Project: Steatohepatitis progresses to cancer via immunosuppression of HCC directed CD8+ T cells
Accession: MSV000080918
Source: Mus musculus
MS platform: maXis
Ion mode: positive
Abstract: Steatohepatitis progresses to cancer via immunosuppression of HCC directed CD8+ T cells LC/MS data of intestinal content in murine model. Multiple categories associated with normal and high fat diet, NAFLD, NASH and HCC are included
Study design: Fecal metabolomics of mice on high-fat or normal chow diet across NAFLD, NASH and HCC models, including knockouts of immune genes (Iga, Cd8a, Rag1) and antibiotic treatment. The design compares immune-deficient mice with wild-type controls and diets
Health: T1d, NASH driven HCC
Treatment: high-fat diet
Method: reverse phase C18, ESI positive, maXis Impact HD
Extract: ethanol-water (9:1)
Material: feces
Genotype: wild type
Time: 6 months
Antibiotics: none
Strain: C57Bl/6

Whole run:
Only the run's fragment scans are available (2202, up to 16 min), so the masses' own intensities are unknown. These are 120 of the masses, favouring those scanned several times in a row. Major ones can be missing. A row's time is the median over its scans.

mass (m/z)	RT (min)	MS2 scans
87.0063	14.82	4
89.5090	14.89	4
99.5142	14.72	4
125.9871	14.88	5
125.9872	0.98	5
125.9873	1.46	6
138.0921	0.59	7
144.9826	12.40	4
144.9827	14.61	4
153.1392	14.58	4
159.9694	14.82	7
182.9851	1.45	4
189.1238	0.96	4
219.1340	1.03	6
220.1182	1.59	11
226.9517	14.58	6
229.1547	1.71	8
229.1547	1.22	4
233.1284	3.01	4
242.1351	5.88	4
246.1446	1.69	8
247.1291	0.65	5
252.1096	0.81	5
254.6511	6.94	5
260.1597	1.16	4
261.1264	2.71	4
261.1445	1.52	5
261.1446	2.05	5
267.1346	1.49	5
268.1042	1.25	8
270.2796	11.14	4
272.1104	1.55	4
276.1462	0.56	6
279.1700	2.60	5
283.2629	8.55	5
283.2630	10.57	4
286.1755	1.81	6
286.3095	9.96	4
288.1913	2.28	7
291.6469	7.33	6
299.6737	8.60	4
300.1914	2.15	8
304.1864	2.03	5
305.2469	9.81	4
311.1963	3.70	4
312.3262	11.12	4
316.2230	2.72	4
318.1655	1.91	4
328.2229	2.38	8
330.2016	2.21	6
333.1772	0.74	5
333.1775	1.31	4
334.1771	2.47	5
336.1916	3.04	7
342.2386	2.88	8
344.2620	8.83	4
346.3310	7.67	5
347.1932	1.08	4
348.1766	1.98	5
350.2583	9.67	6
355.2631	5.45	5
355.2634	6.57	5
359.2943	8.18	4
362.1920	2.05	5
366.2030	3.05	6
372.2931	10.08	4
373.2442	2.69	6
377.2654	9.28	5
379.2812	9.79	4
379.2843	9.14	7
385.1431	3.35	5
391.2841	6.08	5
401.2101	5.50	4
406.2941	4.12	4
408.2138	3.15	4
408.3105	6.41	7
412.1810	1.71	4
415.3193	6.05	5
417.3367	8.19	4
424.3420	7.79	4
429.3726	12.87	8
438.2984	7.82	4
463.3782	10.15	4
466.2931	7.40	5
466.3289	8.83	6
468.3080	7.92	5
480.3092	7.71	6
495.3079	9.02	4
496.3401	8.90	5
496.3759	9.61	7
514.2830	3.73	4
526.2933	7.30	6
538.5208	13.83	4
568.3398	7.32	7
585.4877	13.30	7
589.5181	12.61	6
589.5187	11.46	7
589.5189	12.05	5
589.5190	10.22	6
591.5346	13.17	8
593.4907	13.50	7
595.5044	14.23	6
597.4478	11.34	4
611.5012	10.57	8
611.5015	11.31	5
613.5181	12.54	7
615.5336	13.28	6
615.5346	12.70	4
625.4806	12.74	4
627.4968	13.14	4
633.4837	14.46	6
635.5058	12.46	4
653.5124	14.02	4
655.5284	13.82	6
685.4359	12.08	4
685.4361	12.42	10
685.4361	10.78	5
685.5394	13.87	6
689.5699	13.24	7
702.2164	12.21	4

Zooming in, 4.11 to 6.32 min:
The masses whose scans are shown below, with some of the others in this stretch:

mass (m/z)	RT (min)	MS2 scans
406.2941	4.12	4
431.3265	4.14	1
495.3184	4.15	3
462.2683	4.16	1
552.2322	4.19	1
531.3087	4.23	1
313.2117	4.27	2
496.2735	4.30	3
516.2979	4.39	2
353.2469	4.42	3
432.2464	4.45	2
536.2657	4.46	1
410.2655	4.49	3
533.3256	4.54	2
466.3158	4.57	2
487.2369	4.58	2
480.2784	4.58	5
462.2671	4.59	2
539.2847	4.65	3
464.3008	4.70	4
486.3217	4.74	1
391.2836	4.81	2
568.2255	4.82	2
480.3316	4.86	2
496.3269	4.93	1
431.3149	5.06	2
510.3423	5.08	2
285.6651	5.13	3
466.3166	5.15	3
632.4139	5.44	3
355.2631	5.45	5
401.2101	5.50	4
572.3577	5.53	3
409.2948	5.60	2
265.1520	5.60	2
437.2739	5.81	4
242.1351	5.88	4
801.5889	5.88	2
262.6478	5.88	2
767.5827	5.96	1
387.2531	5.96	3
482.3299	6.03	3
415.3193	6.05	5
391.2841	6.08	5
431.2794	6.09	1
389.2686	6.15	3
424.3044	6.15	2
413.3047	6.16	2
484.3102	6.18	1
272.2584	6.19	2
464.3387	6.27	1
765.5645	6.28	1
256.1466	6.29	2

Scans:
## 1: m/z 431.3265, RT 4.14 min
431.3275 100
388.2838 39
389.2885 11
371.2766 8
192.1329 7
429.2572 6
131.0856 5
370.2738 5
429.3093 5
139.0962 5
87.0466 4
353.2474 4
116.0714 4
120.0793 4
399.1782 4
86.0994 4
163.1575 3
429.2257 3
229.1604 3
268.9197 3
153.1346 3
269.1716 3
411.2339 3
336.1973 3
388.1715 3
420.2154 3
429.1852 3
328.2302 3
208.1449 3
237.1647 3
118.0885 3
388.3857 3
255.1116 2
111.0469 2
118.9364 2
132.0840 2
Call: Ion formula probably C26H43N2O3+. Estimated probability 0.57.
Annotated peaks: 116.0714 = C5H10NO2+; 131.0856 = C10H11+; 229.1604 = C16H21O+; 237.1647 = C18H21+; 353.2474 = C24H33O2+; 370.2738 = C24H36NO2+ (loss of C2H7NO); 388.2838 = C24H38NO3+ (loss of C2H5N); 431.3275 = C26H43N2O3+ (precursor)

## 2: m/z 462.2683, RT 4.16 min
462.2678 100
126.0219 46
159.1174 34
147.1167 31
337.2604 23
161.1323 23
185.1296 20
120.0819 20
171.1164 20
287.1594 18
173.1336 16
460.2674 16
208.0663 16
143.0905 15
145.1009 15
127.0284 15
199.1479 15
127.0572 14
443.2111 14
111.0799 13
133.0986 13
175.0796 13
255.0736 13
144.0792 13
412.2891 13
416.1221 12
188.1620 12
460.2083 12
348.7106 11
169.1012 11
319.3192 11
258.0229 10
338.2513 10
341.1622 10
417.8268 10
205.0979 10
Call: Ion formula probably C26H40NO4S+. This scan alone may not settle the call. Estimated probability 0.72.
Annotated peaks: 111.0799 = C7H11O+; 120.0819 = C8H10N+; 126.0219 = C2H8NO3S+; 127.0572 = C7H11S+; 145.1009 = C11H13+; 147.1167 = C11H15+; 159.1174 = C12H15+; 161.1323 = C12H17+; 169.1012 = C13H13+; 171.1164 = C13H15+; 173.1336 = C13H17+; 175.0796 = C8H15O2S+; 199.1479 = C15H19+; 338.2513 = C20H36NOS+; 462.2678 = C26H40NO4S+ (precursor)

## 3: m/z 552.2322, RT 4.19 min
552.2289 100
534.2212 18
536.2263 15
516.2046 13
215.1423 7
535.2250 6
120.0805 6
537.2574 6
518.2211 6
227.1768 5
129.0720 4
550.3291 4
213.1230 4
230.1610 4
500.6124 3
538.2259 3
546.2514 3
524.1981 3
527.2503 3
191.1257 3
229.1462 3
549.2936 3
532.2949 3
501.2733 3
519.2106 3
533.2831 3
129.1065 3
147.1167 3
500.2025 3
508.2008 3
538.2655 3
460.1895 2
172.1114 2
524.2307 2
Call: Small ions: 147.1167 C11H15+, 120.0805 C8H10N+. Possible markers: 120.0805 (phenylalanine immonium). No confident formula. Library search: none.

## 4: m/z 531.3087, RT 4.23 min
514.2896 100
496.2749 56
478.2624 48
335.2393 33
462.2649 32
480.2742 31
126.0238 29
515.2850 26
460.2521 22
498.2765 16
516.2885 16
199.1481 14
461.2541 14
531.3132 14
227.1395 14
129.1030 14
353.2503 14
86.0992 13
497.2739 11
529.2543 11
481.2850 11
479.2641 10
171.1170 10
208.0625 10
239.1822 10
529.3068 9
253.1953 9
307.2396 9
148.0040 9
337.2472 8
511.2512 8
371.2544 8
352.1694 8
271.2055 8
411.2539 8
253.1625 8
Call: Ion formula probably C26H47N2O7S+.

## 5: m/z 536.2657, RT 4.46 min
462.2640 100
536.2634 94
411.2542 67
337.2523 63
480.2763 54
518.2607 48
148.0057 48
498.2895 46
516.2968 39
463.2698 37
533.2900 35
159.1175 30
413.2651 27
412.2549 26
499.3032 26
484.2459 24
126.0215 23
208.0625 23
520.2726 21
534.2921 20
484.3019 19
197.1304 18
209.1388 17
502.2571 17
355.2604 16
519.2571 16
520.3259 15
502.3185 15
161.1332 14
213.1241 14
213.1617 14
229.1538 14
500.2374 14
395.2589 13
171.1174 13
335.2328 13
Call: Small ions: 171.1174 C13H15+, 161.1332 C12H17+, 159.1175 C12H15+. No confident formula. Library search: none.

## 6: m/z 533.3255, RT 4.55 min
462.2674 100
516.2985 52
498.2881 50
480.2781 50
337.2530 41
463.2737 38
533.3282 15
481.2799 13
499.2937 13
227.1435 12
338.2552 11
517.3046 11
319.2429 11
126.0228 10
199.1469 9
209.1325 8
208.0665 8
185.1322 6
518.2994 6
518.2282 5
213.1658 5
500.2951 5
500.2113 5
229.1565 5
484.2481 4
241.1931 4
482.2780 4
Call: Tentative: Taurocholic acid (C26H45NO7S, [M+NH4]+), C(CC(O)=NCCS(=O)(=O)O)C(C)C1CCC2C3C(O)CC4CC(O)CCC4(C)C3CC(O)C12C, or a close isomer.
Annotated peaks: 126.0228 = C2H8NO3S+; 185.1322 = C14H17+; 227.1435 = C16H19O+; 462.2674 = C26H40NO4S+; 480.2781 = C26H42NO5S+ (loss of 2 H2O + NH3); 498.2881 = C26H44NO6S+ (loss of H2O + NH3); 516.2985 = C26H46NO7S+ (loss of NH3); 533.3282 = C26H49N2O7S+ (precursor)

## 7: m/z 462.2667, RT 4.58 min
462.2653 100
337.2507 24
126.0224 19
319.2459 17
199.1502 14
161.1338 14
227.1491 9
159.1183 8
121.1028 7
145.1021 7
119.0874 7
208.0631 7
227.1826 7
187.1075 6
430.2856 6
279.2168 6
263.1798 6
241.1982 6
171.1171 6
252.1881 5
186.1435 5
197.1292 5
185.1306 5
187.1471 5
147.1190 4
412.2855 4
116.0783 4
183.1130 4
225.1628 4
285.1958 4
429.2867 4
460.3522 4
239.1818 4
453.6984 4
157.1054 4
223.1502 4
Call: Small ions: 171.1171 C13H15+, 145.1021 C11H13+. No confident formula. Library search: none.

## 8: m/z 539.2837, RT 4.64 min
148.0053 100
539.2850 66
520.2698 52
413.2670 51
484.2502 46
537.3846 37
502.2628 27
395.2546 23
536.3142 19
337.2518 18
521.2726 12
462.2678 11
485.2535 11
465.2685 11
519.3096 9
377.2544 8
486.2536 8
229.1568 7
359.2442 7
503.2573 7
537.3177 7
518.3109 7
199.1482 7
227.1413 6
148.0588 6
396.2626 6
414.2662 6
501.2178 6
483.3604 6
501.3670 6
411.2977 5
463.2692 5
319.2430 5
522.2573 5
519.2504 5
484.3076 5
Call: Tentatively Taurocholic acid, CC(CCC(=O)NCCS(=O)(=O)O)C1CCC2C3C(O)CC4CC(O)CCC4(C)C3CC(O)C12C or a related isomer (C26H45NO7S, [M+Na]+). What was isolated is the M+1 isotope of that ion. Estimated probability 0.54.

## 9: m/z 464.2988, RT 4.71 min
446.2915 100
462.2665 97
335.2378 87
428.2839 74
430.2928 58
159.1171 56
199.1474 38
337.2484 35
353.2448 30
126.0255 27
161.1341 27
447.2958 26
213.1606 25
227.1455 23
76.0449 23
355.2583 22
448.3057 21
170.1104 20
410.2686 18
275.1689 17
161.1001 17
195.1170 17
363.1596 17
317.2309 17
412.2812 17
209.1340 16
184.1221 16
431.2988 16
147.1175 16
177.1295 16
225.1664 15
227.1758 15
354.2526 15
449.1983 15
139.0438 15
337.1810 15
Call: Losses from the precursor: 3 H2O to 410.2686. Small ions: 159.1171 C12H15+, 147.1175 C11H15+. No confident formula. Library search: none.

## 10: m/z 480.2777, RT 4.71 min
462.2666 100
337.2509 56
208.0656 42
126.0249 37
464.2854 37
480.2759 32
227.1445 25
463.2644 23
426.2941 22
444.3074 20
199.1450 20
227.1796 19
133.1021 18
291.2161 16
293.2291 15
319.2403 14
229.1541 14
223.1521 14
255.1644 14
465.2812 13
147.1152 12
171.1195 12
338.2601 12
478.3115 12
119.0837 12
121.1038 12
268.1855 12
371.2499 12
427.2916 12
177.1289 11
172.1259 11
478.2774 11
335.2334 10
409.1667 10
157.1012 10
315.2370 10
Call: Appears at about the same time as scan 6, and together they fit one molecule, C26H45NO7S, as [M+NH4]+ there and [M+H-2H2O]+ here. The ion is then C26H42NO5S+.

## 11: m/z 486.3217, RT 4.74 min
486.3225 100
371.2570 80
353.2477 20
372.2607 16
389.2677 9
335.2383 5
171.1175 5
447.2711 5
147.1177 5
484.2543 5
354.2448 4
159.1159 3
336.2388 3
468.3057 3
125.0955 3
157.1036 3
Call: Ion formula probably C29H44NO5+. This scan alone may not settle the call.

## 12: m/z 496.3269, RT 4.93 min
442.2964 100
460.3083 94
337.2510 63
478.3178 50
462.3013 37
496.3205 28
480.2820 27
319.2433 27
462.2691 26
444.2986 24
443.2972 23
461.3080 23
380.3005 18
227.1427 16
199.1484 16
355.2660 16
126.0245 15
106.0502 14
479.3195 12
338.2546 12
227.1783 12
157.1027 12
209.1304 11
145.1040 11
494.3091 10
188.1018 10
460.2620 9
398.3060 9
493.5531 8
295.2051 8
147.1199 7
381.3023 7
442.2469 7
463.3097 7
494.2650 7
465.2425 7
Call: Likely formula C27H45NO7 ([M+H]+, ion C27H46NO7+). Estimated probability 0.74.
Annotated peaks: 106.0502 = C3H8NO3+; 199.1484 = C15H19+; 227.1427 = C16H19O+; 319.2433 = C24H31+; 380.3005 = C19H42NO6+; 398.3060 = C26H40NO2+; 442.2964 = C27H40NO4+ (loss of 3 H2O); 460.3083 = C27H42NO5+ (loss of 2 H2O); 478.3178 = C27H44NO6+ (loss of H2O)

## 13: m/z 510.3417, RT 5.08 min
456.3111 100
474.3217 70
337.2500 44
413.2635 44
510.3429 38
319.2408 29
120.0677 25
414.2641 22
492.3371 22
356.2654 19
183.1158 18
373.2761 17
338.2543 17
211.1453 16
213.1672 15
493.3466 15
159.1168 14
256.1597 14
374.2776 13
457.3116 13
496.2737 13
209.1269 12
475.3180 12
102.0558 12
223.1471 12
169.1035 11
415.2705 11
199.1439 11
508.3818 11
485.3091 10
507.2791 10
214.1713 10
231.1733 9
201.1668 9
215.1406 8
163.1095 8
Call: Tentatively Thr-CA, CC(O)C(NC(=O)CCC(C)C1CCC2C3C(O)CC4CC(O)CCC4(C)C3CC(O)C12C)C(=O)O or a related isomer (C28H47NO7, [M+H]+).

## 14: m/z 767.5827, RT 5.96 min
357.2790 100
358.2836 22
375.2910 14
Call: Likely formula C48H78O7 ([M+H]+, ion C48H79O7+). Estimated probability 0.91.
Annotated peaks: 357.2790 = C24H37O2+; 375.2910 = C24H39O3+
Ranked candidates for C48H78O7 [M+H]+: CC(CCC(=O)OC1CCC2(C)C(C1)CC(O)C1C2CCC2(C)C(C(C)CCC(=O)O)CCC12)C1CCC2C3C(O)CC4CC(O)CCC4(C)C3CCC12C: 0.12; CC(CCC(=O)OC1CCC2(C)C(CCC3C2CC(O)C2(C)C(C(C)CCC(=O)O)CCC32)C1)C1CCC2C3CCC4CC(O)CCC4(C)C3CC(O)C12C: 0.08; CC(CCC(=O)O)C1CCC2C3C(O)CC4CC(OC(=O)CCC(C)C5CCC6C7CCC8CC(O)CCC8(C)C7CC(O)C56C)CCC4(C)C3CCC12C: 0.03; CC(CCC(=O)OC1CCC2(C)C(C1)CC(O)C1C2CCC2(C)C(C(C)CCC(=O)O)CCC12)C1CCC2C3CC(O)C4CC(O)CCC4(C)C3CCC12C: 0.03; CC(CCC(=O)OC1CC2CC(O)CCC2(C)C2CCC3(C)C(C(C)CCC(=O)O)CCC3C12)C1CCC2C3C(O)CC4CC(O)CCC4(C)C3CCC12C: 0.03; something else: 0.71

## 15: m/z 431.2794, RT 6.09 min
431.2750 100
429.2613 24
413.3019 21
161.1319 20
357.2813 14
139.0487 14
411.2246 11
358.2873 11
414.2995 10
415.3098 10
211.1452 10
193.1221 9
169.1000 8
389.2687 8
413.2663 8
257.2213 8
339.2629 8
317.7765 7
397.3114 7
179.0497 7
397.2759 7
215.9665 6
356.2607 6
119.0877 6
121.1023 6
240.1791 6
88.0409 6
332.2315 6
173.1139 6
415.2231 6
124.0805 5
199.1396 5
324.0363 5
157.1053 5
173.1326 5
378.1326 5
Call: Losses from the precursor: C2H2O to 389.2687, C2H2O3 to 357.2813. Small ions: 173.1326 C13H17+. No confident formula. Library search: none.

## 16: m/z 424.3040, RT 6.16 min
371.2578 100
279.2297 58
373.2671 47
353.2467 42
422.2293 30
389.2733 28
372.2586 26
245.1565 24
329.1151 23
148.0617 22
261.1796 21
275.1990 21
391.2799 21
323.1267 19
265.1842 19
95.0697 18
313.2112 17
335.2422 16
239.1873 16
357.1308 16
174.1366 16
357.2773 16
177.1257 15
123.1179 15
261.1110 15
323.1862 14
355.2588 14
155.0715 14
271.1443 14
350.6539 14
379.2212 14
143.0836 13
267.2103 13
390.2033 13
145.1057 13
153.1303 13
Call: Composition C24H42NO5+; not identified further. This scan alone may not settle the call. Some main peaks are unassigned, so the spectrum may be mixed.

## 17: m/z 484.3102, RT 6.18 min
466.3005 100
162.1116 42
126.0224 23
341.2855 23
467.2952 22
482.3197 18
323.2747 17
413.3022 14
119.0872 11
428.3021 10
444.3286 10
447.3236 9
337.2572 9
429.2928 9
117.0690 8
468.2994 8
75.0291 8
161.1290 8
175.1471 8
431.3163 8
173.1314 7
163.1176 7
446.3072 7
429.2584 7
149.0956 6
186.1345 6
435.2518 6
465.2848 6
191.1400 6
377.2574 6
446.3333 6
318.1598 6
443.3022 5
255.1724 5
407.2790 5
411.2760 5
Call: [M+H]+ of C26H45NO5S; best candidate, uncertain: Taurolithocholic acid, CC(CCC(=O)NCCS(=O)(=O)O)C1CCC2C3CCC4CC(O)CCC4(C)C3CCC12C. Estimated probability 0.58.
Annotated peaks: 126.0224 = C2H8NO3S+; 149.0956 = C10H13O+; 323.2747 = C24H35+; 337.2572 = C21H37OS+; 341.2855 = C24H37O+; 407.2790 = C24H39O5+ (loss of C2H7NS); 466.3005 = C26H44NO4S+ (loss of H2O)
Ranked candidates for C26H45NO5S [M+H]+: Taurolithocholic acid, CC(CCC(=O)NCCS(=O)(=O)O)C1CCC2C3CCC4CC(O)CCC4(C)C3CCC12C: 0.58; CC(CCC(=O)NCCS(=O)(=O)O)C1CCC2C3C(O)CC4CCCCC4(C)C3CCC12C: 0.05; something else: 0.37

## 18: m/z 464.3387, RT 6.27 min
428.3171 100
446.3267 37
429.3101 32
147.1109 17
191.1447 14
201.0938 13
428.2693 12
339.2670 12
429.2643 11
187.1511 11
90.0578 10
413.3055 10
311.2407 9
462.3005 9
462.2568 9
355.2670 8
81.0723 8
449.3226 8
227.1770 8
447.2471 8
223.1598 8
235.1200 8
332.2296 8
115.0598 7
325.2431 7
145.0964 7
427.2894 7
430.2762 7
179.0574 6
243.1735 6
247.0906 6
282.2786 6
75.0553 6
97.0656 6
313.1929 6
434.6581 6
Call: Composition C27H46NO5+; not identified further. This scan alone may not settle the call. Estimated probability 0.96.
Annotated peaks: 97.0656 = C6H9O+; 282.2786 = C18H36NO+; 428.3171 = C27H42NO3+ (loss of 2 H2O); 446.3267 = C27H44NO4+ (loss of H2O)
Ranked candidates for C27H45NO5 [M+H]+: Sarcoursodeoxycholic acid, CC(CCC(=O)N(C)CC(=O)O)C1CCC2C3C(O)CC4CC(O)CCC4(C)C3CCC12C: 0.06; CNCC(=O)C1CC(O)CC2CC(O)C3C4CCC(C(C)CCC(=O)O)C4(C)CCC3C21C: 0.04; CC(CCC(=O)NCCC(=O)O)C1CCC2C3CC(O)C4CC(O)CCC4(C)C3CCC12C (in silico): 0.03; something else: 0.87

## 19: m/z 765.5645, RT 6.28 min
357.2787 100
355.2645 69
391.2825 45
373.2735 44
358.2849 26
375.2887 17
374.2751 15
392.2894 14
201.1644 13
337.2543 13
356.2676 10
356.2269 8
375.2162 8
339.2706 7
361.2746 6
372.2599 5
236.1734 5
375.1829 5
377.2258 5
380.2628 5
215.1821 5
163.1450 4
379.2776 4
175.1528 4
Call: Likely formula C48H76O7 ([M+H]+, ion C48H77O7+). Estimated probability 0.73.
Annotated peaks: 201.1644 = C15H21+; 337.2543 = C24H33O+; 339.2706 = C24H35O+; 355.2645 = C24H35O2+; 357.2787 = C24H37O2+; 361.2746 = C23H37O3+; 373.2735 = C24H37O3+; 375.1829 = C21H27O6+; 375.2162 = C22H31O5+; 375.2887 = C24H39O3+; 377.2258 = C29H29+
Ranked candidates: CC(CCC(=O)OC1CCC2(C)C(C1)CC(O)C1C2CCC2(C)C(C(C)CCC(=O)O)CCC12)C1CCC2C3C(=O)CC4CC(O)CCC4(C)C3CCC12C as [M+H]+: 0.26; CC(CCC(=O)O)C1CCC2C3C(O)CC4CC(OC(=O)CCC(C)C5CCC6C7C(O)CC8CC(O)CCC8(C)C7CC(O)C56C)CCC4(C)C3CCC12C as [M+H-H2O]+: 0.09; CC(CCC(=O)OC1CCC2(C)C(CCC3C2CC(O)C2(C)C(C(C)CCC(=O)O)CCC32)C1)C1CCC2C3CCC4CC(O)CCC4(C)C3CC(=O)C12C as [M+H]+: 0.04; CC(CCC(=O)O)C1CCC2C3C(O)CC4CC(OC(=O)CCC(C)C5CCC6C7CCC8CC(O)CCC8(C)C7CC(=O)C56C)CCC4(C)C3CCC12C as [M+H]+ (in silico): 0.03; something else: 0.58

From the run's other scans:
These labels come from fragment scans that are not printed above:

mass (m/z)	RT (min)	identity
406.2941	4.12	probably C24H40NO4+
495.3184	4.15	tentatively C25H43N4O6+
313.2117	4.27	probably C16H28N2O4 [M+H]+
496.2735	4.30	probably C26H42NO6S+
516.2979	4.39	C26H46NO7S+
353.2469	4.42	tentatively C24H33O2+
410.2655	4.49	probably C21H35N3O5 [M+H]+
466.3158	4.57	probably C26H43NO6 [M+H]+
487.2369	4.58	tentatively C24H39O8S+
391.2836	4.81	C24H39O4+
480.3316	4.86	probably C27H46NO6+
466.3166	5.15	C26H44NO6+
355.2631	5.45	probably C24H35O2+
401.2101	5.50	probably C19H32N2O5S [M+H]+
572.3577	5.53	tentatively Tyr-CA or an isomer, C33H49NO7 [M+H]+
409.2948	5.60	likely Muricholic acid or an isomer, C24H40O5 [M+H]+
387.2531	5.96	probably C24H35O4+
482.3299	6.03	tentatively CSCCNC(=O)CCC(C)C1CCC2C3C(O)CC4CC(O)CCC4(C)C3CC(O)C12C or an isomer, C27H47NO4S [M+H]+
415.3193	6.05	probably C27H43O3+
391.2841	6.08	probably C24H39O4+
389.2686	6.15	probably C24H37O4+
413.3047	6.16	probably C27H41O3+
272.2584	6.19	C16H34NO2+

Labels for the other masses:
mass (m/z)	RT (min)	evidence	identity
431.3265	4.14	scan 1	tentatively C26H43N2O3+
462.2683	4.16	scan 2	tentatively C26H40NO4S+
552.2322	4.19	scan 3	unassigned
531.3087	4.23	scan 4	tentatively C26H47N2O7S+
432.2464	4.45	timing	probably [M+Na]+ of the molecule that gives 410.2655 (C21H35N3O5)
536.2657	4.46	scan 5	unassigned
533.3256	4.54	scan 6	tentatively Taurocholic acid or an isomer, C26H45NO7S [M+NH4]+
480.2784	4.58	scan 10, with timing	probably [M+H-2H2O]+ of the molecule that gives 533.3256 (tentatively Taurocholic acid or an isomer)
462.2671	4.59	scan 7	unassigned
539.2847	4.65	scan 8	perhaps an isotope peak of C26H45NNaO7S+
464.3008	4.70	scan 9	unassigned
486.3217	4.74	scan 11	tentatively C29H44NO5+
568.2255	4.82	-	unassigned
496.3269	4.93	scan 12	probably C27H45NO7 [M+H]+
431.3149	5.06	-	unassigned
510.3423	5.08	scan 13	tentatively Thr-CA or an isomer, C28H47NO7 [M+H]+
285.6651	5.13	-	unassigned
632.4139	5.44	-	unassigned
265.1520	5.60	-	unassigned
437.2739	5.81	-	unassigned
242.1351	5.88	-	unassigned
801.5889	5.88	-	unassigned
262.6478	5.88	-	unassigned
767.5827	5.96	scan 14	probably C48H78O7 [M+H]+
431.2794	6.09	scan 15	unassigned
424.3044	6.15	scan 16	probably C24H42NO5+ (the spectrum may be mixed)
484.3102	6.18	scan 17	tentatively Taurolithocholic acid, C26H45NO5S [M+H]+
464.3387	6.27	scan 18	probably C27H46NO5+
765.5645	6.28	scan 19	probably C48H76O7 [M+H]+
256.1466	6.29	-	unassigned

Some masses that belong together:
- At 4.49 min, 2 masses probably come from one molecule, C21H35N3O5: 410.2655 [M+H]+ and 432.2464 [M+Na]+.
- At 4.54 min, 2 masses probably come from one molecule, tentatively Taurocholic acid or an isomer (C26H45NO7S): 533.3256 [M+NH4]+ and 480.2784 [M+H-2H2O]+.